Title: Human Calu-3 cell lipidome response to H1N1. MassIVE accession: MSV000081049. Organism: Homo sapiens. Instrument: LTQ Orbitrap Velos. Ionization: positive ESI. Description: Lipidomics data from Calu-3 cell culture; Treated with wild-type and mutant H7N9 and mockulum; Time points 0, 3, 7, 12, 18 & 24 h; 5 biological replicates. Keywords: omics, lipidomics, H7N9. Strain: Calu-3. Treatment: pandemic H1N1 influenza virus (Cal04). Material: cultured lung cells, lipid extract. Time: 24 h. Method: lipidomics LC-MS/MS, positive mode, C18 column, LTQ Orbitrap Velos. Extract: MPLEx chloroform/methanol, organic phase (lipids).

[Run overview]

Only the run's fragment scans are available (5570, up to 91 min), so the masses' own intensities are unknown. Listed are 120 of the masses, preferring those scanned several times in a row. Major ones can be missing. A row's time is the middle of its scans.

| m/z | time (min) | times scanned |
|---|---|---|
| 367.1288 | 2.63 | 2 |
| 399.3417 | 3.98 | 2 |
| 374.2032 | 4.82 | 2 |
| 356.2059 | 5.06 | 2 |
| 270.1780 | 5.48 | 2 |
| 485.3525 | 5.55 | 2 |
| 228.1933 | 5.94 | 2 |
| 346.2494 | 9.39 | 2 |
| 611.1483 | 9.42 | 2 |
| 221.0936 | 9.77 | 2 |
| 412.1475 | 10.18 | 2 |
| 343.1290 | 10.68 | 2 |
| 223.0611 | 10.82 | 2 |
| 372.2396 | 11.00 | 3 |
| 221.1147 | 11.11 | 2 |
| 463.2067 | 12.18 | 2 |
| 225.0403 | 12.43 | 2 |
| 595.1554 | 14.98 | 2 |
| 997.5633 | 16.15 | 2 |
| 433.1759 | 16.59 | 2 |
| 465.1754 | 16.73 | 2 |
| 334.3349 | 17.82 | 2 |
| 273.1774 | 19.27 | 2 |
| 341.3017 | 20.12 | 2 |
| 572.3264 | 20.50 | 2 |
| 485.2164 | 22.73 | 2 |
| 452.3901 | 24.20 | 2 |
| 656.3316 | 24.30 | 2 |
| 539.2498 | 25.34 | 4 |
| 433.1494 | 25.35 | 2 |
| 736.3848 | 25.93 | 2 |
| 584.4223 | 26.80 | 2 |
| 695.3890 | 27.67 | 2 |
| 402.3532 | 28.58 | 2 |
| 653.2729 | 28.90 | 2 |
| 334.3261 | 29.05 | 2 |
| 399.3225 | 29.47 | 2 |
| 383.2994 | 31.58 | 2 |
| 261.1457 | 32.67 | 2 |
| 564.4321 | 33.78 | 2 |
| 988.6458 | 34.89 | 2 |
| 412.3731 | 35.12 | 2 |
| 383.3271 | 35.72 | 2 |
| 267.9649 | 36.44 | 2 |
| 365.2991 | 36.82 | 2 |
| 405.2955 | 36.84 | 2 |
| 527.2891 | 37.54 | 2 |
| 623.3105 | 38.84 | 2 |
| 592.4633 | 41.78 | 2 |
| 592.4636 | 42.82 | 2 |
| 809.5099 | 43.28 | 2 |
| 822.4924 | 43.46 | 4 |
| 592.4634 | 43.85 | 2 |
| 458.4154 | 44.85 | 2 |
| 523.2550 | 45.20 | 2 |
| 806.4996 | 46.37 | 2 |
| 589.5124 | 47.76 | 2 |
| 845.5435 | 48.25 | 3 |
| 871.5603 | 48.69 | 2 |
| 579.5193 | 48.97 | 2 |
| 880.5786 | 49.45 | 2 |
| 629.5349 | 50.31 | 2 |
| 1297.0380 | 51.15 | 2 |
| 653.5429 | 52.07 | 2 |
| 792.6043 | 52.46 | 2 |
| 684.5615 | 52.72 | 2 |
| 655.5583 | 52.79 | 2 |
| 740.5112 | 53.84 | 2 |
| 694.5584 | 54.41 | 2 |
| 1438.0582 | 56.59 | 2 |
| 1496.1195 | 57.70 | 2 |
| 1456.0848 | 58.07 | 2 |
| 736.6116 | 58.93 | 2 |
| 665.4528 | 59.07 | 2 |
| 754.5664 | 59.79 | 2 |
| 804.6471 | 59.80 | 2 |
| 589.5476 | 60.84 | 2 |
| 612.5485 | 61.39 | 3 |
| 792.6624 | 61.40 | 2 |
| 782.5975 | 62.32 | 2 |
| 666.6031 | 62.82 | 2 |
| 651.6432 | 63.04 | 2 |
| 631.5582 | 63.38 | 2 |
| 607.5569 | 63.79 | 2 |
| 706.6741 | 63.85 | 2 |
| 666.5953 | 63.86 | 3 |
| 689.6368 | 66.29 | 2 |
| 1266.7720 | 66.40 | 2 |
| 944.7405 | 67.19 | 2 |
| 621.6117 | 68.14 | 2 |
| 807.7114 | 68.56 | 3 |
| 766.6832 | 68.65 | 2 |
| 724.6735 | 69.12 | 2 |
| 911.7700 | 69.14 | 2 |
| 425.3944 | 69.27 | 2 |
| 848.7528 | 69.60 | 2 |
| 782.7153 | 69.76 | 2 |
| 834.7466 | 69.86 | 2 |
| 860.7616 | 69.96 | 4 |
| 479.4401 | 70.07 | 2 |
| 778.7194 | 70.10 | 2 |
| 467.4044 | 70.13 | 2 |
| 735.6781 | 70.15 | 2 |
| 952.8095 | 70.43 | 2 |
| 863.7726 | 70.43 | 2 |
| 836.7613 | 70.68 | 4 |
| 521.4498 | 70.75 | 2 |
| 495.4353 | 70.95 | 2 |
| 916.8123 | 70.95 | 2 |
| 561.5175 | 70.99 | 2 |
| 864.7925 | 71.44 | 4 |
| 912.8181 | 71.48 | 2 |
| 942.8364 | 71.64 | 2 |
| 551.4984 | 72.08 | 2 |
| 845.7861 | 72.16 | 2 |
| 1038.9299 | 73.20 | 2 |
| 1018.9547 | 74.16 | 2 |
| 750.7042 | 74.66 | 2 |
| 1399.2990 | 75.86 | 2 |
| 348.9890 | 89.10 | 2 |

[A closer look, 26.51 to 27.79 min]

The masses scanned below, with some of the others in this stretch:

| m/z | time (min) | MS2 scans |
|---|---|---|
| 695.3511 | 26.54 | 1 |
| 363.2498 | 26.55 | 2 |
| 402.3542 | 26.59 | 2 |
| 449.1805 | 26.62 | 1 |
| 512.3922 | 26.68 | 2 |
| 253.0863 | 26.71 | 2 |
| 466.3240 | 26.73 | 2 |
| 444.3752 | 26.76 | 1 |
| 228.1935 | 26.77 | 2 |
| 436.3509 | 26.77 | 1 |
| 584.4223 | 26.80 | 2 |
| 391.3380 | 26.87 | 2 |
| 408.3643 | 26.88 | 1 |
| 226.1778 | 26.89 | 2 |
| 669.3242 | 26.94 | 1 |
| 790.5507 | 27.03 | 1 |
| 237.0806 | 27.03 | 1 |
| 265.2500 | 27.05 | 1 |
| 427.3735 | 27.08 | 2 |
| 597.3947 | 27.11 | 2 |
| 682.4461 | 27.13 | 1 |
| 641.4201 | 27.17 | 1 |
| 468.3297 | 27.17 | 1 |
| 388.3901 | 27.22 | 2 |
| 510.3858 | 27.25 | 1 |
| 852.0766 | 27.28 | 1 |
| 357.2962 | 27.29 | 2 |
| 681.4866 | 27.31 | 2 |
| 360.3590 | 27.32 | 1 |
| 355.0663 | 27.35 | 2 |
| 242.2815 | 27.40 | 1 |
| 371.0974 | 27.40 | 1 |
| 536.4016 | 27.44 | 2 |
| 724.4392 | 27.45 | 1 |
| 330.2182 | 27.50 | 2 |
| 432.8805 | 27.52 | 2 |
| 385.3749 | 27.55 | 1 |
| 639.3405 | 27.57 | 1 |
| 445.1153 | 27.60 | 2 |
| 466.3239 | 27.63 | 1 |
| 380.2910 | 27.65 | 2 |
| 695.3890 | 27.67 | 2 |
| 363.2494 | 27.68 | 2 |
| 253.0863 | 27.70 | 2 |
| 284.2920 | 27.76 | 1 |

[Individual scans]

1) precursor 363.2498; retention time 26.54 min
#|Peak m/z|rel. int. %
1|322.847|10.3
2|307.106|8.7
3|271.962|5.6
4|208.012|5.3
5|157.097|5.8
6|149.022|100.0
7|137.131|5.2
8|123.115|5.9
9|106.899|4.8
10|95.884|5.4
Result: [M+H]+ of C22H34O4; a weak lead is Diheptyl phthalate, CCCCCCCOC(=O)c1ccccc1C(=O)OCCCCCCC or something close to it. Likely class: Benzene and substituted derivatives.
Structure candidates for C22H34O4 [M+H]+, most likely first:
- Diheptyl phthalate, CCCCCCCOC(=O)c1ccccc1C(=O)OCCCCCCC 0.10
- Diisoheptyl phthalate, CC(C)CCCCOC(=O)c1ccccc1C(=O)OCCCCC(C)C 0.07
- 2-tetradecoxycarbonylbenzoic acid, CCCCCCCCCCCCCCOC(=O)c1ccccc1C(=O)O 0.04
- diheptan-3-yl benzene-1,2-dicarboxylate, CCCCC(CC)OC(=O)c1ccccc1C(=O)OC(CC)CCCC 0.03
- 2-(12-methyltridecoxycarbonyl)benzoic acid, CC(C)CCCCCCCCCCCOC(=O)c1ccccc1C(=O)O 0.03
- none of these 0.73
Annotated peaks:
- 149.022 = C8H5O3+
- 137.131 = C10H17+
- 123.115 = C9H15+

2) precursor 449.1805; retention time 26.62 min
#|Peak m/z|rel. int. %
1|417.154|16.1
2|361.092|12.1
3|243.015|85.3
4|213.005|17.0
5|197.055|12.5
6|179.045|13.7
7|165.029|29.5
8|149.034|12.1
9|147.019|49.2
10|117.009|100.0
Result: Best ion formula, uncertain: C20H35O7P2+.
Annotated peaks:
- 417.154 = C19H31O6P2+ (CH4O lost)
- 361.092 = C15H23O6P2+ (C5H12O lost)
- 243.015 = C6H13O6P2+
- 213.005 = C5H11O5P2+
- 179.045 = C6H12O4P+
- 165.029 = C5H10O4P+
- 149.034 = C5H10O3P+
- 147.019 = C5H8O3P+

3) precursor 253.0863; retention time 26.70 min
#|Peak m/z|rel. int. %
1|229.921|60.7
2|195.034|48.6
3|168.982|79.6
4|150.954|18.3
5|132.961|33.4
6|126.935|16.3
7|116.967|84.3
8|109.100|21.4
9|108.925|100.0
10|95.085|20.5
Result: Low-mass fragments fit 109.100 C8H13+, 95.085 C7H11+. No confident formula. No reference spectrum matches.

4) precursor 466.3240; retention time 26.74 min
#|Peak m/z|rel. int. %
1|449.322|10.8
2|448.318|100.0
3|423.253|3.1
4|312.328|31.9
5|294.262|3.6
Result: The ion is C23H49NO6P+. This scan alone may not settle the call.

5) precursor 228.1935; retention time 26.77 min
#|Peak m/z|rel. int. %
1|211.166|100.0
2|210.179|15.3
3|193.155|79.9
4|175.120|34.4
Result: The ion is C13H26NO2+. This scan alone may not settle the call.

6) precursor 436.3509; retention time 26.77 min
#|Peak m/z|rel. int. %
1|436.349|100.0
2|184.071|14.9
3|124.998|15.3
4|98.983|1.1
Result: Likely formula C23H50NO4P ([M+H]+, ion C23H51NO4P+).
Structure candidates, most likely first:
- 2-[hydroxy(octadecoxy)phosphoryl]oxyethyl-trimethylazanium, CCCCCCCCCCCCCCCCCCOP(=O)([O-])OCC[N+](C)(C)C as [M+H]+ 0.48
- CCCCCCCCCCCCCCCCC(C)OP(=O)(O)OCC[N+](C)(C)C as [M+H]+ 0.05
- none of these 0.47
Annotated peaks:
- 436.349 = precursor
- 184.071 = C5H15NO4P+
- 124.998 = C2H6O4P+
- 98.983 = H4O4P+

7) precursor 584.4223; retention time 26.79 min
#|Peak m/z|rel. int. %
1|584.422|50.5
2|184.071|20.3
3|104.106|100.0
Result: Low-mass fragments fit 104.106 C5H14NO+. Commonly read as 104.106 (choline), though other structures fit. Ranked ion formulas (unconfirmed): C29H63NO8P+, score 0.30. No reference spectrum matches.

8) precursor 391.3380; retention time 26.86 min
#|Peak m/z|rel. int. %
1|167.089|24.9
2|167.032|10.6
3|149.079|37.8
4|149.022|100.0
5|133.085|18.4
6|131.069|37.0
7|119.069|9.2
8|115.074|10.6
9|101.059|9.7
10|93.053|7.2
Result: Likely formula C22H46O5 ([M+H]+, ion C22H47O5+).
Structure candidates for C22H46O5 [M+H]+, most likely first:
- CC(C)CCCC(C)CCCC(C)CCCOCC(O)COCC(O)CO 0.28
- 3-(3-hexadecoxy-2-hydroxypropoxy)propane-1,2-diol, CCCCCCCCCCCCCCCCOCC(O)COCC(O)CO 0.13
- CCCCC(CC)COCC(O)COCC(O)COCC(CC)CCCC 0.07
- none of these 0.52
Annotated peaks:
- 167.089 = C6H15O5+
- 149.079 = C6H13O4+
- 131.069 = C6H11O3+
- 119.069 = C5H11O3+
- 115.074 = C6H11O2+
- 101.059 = C5H9O2+
- 93.053 = C3H9O3+

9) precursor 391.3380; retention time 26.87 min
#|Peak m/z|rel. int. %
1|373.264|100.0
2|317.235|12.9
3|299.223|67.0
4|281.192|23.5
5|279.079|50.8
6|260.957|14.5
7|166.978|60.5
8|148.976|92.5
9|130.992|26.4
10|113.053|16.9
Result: The ion is C22H47O5+. This scan alone may not settle the call. Much of the strong signal is not assigned to this ion.

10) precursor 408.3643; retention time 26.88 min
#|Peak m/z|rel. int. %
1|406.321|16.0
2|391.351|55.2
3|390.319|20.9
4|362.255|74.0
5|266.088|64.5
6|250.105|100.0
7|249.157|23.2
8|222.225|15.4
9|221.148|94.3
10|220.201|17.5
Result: Best ion formula, uncertain: C22H50NO5+. This ion alone may not settle the call. Much of the strong signal is not assigned to this ion.

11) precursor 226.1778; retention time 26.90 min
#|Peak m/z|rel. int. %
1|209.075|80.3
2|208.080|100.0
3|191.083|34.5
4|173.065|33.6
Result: The ion is C13H24NO2+. This scan alone may not settle the call. Much of the strong signal is not assigned to this ion.

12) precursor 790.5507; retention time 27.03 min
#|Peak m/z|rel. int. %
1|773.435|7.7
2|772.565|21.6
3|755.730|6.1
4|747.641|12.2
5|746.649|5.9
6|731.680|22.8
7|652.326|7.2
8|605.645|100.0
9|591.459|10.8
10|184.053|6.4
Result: Best ion formula, uncertain: C42H81NO10P+. This scan alone may not settle the call. Much of the strong signal is not assigned to this ion.

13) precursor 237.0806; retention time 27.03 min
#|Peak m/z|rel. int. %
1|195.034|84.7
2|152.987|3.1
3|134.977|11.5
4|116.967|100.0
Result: Reads as inorganic or metal-containing ion.

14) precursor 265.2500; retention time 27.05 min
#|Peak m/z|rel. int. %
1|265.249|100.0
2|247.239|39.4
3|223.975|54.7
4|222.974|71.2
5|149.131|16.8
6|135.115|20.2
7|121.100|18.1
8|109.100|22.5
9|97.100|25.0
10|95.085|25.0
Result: The ion is C18H33O+. Likely class: Fatty Acyls.
Annotated peaks:
- 265.249 = precursor
- 247.239 = C18H31+ (H2O lost)
- 149.131 = C11H17+ (C7H16O lost)
- 135.115 = C10H15+ (C8H18O lost)
- 121.100 = C9H13+ (C9H20O lost)
- 109.100 = C8H13+ (C10H20O lost)
- 97.100 = C7H13+ (C11H20O lost)
- 95.085 = C7H11+ (C11H22O lost)

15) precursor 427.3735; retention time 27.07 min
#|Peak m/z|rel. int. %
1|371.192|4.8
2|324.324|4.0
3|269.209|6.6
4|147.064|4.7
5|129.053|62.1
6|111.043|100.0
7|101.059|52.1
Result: Likely formula C26H50O4 ([M+H]+, ion C26H51O4+). Likely class: Fatty Acyls.
Structure candidates for C26H50O4 [M+H]+, most likely first:
- bis(8-methylnonyl) hexanedioate, CC(C)CCCCCCCOC(=O)CCCCC(=O)OCCCCCCCC(C)C 0.21
- didecyl hexanedioate, CCCCCCCCCCOC(=O)CCCCC(=O)OCCCCCCCCCC 0.08
- bis(5-methyl-2-propan-2-ylhexyl) hexanedioate, CC(C)CCC(COC(=O)CCCCC(=O)OCC(CCC(C)C)C(C)C)C(C)C 0.03
- none of these 0.68
Annotated peaks:
- 269.209 = C16H29O3+ (C10H22O lost)
- 147.064 = C6H11O4+
- 129.053 = C6H9O3+
- 111.043 = C6H7O2+
- 101.059 = C5H9O2+

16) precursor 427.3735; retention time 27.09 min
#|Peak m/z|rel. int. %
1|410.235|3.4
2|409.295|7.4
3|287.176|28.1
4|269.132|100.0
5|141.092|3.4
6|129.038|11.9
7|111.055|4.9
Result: The ion is C26H51O4+. This scan alone may not settle the call. Much of the strong signal is not assigned to this ion.

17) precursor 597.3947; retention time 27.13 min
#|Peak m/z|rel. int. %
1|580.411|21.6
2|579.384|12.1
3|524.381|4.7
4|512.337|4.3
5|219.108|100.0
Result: Losses from the precursor: H2O to 579.384. Ranked ion formulas (unconfirmed): C34H53N4O5+, score 0.09. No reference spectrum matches.

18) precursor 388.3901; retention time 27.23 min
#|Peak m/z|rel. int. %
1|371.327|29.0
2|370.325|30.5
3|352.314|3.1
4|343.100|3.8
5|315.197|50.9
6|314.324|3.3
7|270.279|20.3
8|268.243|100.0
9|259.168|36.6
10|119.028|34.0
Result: The ion is C27H50N+. This scan alone may not settle the call. Much of the strong signal is not assigned to this ion.

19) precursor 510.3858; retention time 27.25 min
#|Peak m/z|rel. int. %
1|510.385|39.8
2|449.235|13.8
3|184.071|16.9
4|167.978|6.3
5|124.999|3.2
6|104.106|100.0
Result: Probably LPC O-18:0, C26H56NO6P, as [M+H]+.
Annotated peaks:
- 510.385 = precursor
- 184.071 = C5H15NO4P+
- 104.106 = C5H14NO+

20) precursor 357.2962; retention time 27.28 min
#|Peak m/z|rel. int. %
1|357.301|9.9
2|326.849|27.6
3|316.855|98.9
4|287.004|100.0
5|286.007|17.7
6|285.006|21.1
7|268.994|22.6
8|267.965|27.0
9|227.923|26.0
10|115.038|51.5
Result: Best ion formula, uncertain: C21H41O4+. This spectrum alone may not be enough to confirm it. Much of the strong signal is not assigned to this ion.

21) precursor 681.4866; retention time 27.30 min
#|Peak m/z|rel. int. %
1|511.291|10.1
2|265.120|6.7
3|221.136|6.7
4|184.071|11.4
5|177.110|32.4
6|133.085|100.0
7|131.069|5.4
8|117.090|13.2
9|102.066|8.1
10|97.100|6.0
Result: Low-mass fragments fit 133.085 C6H13O3+, 131.069 C6H11O3+, 117.090 C6H13O2+, 97.100 C7H13+. Commonly read as 133.085 (polyethylene glycol unit), though other structures fit. No confident formula. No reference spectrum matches.

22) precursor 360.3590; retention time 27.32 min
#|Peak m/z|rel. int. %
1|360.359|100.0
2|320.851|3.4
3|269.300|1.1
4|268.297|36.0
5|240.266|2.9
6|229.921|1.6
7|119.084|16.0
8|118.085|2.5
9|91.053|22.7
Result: [M]+ of C25H46N: Cetalkonium, CCCCCCCCCCCCCCCC[N+](C)(C)Cc1ccccc1, or an isomer much like it. Likely class: Benzene and substituted derivatives.
Structure candidates for C25H46N [M]+, most likely first:
- Cetalkonium, CCCCCCCCCCCCCCCC[N+](C)(C)Cc1ccccc1 0.47
- none of these 0.53
Annotated peaks:
- 360.359 = precursor
- 268.297 = C18H38N+ (C7H8 lost)
- 240.266 = C16H34N+ (C9H12 lost)
- 119.084 = C9H11+
- 91.053 = C7H7+

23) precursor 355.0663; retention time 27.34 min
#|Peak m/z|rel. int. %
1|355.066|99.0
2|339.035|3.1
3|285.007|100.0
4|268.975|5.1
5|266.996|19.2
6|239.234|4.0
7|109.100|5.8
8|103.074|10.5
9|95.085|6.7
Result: Reads as siloxane background ion.

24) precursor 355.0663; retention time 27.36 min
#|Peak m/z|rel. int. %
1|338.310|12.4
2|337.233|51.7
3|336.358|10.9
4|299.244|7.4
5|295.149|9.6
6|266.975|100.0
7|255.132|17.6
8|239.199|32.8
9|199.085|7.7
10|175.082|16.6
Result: Reads as siloxane background ion. This scan alone may not settle the call.

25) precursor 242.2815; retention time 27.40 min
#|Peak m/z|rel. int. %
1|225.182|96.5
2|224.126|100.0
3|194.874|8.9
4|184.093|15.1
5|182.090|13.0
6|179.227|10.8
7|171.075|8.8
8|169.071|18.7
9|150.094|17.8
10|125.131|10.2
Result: Best ion formula, uncertain: C16H36N+. This scan alone may not settle the call. Much of the strong signal is not assigned to this ion.

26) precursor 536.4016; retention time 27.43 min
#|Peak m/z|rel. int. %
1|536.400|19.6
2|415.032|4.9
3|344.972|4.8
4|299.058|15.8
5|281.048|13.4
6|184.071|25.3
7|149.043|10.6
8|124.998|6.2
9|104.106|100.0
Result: Low-mass fragments fit 149.043 C5H9O5+, 104.106 C5H14NO+. Commonly read as 104.106 (choline), though other structures fit. Ranked ion formulas (unconfirmed): C28H59NO6P+, score 0.49. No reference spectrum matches.

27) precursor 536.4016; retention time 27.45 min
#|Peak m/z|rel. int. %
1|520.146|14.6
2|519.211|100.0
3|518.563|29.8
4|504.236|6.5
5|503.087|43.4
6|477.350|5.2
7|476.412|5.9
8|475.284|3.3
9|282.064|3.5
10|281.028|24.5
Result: The ion is C28H59NO6P+. This scan alone may not settle the call. Much of the strong signal is not assigned to this ion.

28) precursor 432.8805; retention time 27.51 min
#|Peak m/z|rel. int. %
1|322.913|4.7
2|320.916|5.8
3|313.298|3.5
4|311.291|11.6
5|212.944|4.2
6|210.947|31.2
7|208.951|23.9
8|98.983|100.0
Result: Reads as inorganic or metal-containing ion.

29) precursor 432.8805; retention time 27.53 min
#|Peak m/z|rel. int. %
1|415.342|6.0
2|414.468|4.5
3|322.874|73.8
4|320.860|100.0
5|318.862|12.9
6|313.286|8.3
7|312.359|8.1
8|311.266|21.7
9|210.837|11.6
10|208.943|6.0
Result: Reads as inorganic or metal-containing ion. This scan alone may not settle the call.

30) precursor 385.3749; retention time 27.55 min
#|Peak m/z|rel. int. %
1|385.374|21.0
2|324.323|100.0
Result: The ion is C23H49N2O2+.
Structure candidates for C23H48N2O2 [M+H]+, most likely first:
- N,N-dimethyl-3-(octadecanoylamino)propan-1-amine oxide, CCCCCCCCCCCCCCCCCC(=O)NCCC[N+](C)(C)[O-] 0.09
- N-[2-(2-hydroxyethylamino)ethyl]nonadecanamide, CCCCCCCCCCCCCCCCCCC(=O)NCCNCCO 0.03
- none of these 0.88
Annotated peaks:
- 385.374 = precursor
- 324.323 = C21H42NO+ (C2H7NO lost)

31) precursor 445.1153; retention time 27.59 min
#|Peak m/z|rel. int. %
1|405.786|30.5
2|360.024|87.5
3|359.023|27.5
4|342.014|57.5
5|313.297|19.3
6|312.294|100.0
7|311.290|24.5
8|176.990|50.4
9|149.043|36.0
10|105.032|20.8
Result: Reads as metal adduct ion.

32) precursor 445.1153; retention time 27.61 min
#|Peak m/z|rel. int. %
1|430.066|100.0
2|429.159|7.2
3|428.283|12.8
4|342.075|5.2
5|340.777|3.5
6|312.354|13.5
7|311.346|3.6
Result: Reads as siloxane background ion. This scan alone may not settle the call.

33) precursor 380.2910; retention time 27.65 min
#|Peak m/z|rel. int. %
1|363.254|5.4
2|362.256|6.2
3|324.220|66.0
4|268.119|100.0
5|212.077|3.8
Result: The ion is C26H38NO+. This scan alone may not settle the call. Much of the strong signal is not assigned to this ion.

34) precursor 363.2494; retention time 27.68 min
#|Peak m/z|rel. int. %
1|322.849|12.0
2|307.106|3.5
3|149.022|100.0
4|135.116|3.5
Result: [M+H]+ of C22H34O4; a weak lead is Diheptyl phthalate, CCCCCCCOC(=O)c1ccccc1C(=O)OCCCCCCC or something close to it. Likely class: Benzene and substituted derivatives. This scan alone may not settle the call.
Structure candidates for C22H34O4 [M+H]+, most likely first:
- Diheptyl phthalate, CCCCCCCOC(=O)c1ccccc1C(=O)OCCCCCCC 0.18
- Diisoheptyl phthalate, CC(C)CCCCOC(=O)c1ccccc1C(=O)OCCCCC(C)C 0.06
- 2-tetradecoxycarbonylbenzoic acid, CCCCCCCCCCCCCCOC(=O)c1ccccc1C(=O)O 0.03
- diheptan-3-yl benzene-1,2-dicarboxylate, CCCCC(CC)OC(=O)c1ccccc1C(=O)OC(CC)CCCC 0.03
- 2-(12-methyltridecoxycarbonyl)benzoic acid, CC(C)CCCCCCCCCCCOC(=O)c1ccccc1C(=O)O 0.03
- none of these 0.67
Annotated peaks:
- 149.022 = C8H5O3+

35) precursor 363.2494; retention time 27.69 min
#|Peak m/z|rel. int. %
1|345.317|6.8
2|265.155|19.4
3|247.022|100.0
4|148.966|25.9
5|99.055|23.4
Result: The ion is C22H35O4+. This scan alone may not settle the call. Much of the strong signal is not assigned to this ion.

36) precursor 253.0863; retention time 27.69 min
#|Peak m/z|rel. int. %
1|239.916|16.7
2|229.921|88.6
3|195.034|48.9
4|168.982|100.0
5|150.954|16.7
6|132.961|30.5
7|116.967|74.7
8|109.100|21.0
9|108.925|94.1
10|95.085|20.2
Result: Low-mass fragments fit 109.100 C8H13+, 95.085 C7H11+. No confident formula. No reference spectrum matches.

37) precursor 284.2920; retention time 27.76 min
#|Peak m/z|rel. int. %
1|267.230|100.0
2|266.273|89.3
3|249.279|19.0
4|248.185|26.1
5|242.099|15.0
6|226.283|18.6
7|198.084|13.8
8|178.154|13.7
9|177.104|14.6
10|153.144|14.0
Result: Best ion formula, uncertain: C18H38NO+.

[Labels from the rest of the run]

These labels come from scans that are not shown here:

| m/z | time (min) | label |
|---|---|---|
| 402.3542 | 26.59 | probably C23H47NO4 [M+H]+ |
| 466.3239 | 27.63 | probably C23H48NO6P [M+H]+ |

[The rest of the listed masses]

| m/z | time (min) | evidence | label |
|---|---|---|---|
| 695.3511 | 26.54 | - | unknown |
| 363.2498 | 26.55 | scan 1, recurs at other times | tentatively Diheptyl phthalate or an isomer, C22H34O4 [M+H]+, usually a lab contaminant (perhaps background, or a peak's tail) |
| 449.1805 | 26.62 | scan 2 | tentatively C20H35O7P2+ |
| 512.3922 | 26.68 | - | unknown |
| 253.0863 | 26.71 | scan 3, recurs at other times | unknown (perhaps background, or a peak's tail) |
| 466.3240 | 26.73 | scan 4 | probably C23H49NO6P+ |
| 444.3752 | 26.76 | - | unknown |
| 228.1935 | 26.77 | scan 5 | probably C13H26NO2+ |
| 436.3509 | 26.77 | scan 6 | probably C23H50NO4P [M+H]+ |
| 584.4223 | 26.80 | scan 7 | unknown |
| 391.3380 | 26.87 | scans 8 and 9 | probably C22H46O5 [M+H]+ |
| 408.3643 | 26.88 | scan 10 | tentatively C22H50NO5+ (the spectrum may be mixed) |
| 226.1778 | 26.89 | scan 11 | probably C13H24NO2+ (the spectrum may be mixed) |
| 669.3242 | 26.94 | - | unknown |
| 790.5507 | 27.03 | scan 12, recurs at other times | tentatively C42H81NO10P+ (the spectrum may be mixed) (perhaps background, or a peak's tail) |
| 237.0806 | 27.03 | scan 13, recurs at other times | probably an inorganic or metal-containing ion (perhaps background, or a peak's tail) |
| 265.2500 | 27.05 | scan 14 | C18H33O+ |
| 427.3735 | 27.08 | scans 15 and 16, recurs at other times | probably C26H50O4 [M+H]+ (perhaps background, or a peak's tail) |
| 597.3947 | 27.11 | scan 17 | unknown |
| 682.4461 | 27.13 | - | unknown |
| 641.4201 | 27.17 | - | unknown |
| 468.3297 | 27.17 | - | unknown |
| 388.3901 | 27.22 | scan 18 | probably C27H50N+ (the spectrum may be mixed) |
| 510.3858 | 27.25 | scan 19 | likely LPC O-18:0, C26H56NO6P [M+H]+ |
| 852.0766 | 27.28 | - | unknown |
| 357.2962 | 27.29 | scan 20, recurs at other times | tentatively C21H41O4+ (the spectrum may be mixed) (perhaps background, or a peak's tail) |
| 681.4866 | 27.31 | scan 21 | unknown |
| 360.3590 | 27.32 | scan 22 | Cetalkonium or an isomer, C25H46N [M]+, usually a lab contaminant |
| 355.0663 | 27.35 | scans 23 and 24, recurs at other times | probably a siloxane background ion (perhaps background, or a peak's tail) |
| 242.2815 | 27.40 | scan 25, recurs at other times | tentatively C16H36N+ (the spectrum may be mixed) (perhaps background, or a peak's tail) |
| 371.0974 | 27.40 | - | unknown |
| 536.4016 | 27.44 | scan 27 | probably C28H59NO6P+ (the spectrum may be mixed) |
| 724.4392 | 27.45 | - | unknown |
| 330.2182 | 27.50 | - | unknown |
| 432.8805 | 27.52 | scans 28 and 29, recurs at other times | probably an inorganic or metal-containing ion (perhaps background, or a peak's tail) |
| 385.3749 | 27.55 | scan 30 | C23H49N2O2+ |
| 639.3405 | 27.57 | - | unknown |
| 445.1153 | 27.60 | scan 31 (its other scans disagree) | probably a metal adduct ion |
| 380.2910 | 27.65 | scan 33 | probably C26H38NO+ (the spectrum may be mixed) |
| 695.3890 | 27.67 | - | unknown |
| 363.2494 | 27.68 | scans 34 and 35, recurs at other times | tentatively Diheptyl phthalate or an isomer, C22H34O4 [M+H]+, usually a lab contaminant (perhaps background, or a peak's tail) |
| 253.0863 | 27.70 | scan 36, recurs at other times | unknown (perhaps background, or a peak's tail) |
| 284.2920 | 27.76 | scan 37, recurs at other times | tentatively C18H38NO+ (perhaps background, or a peak's tail) |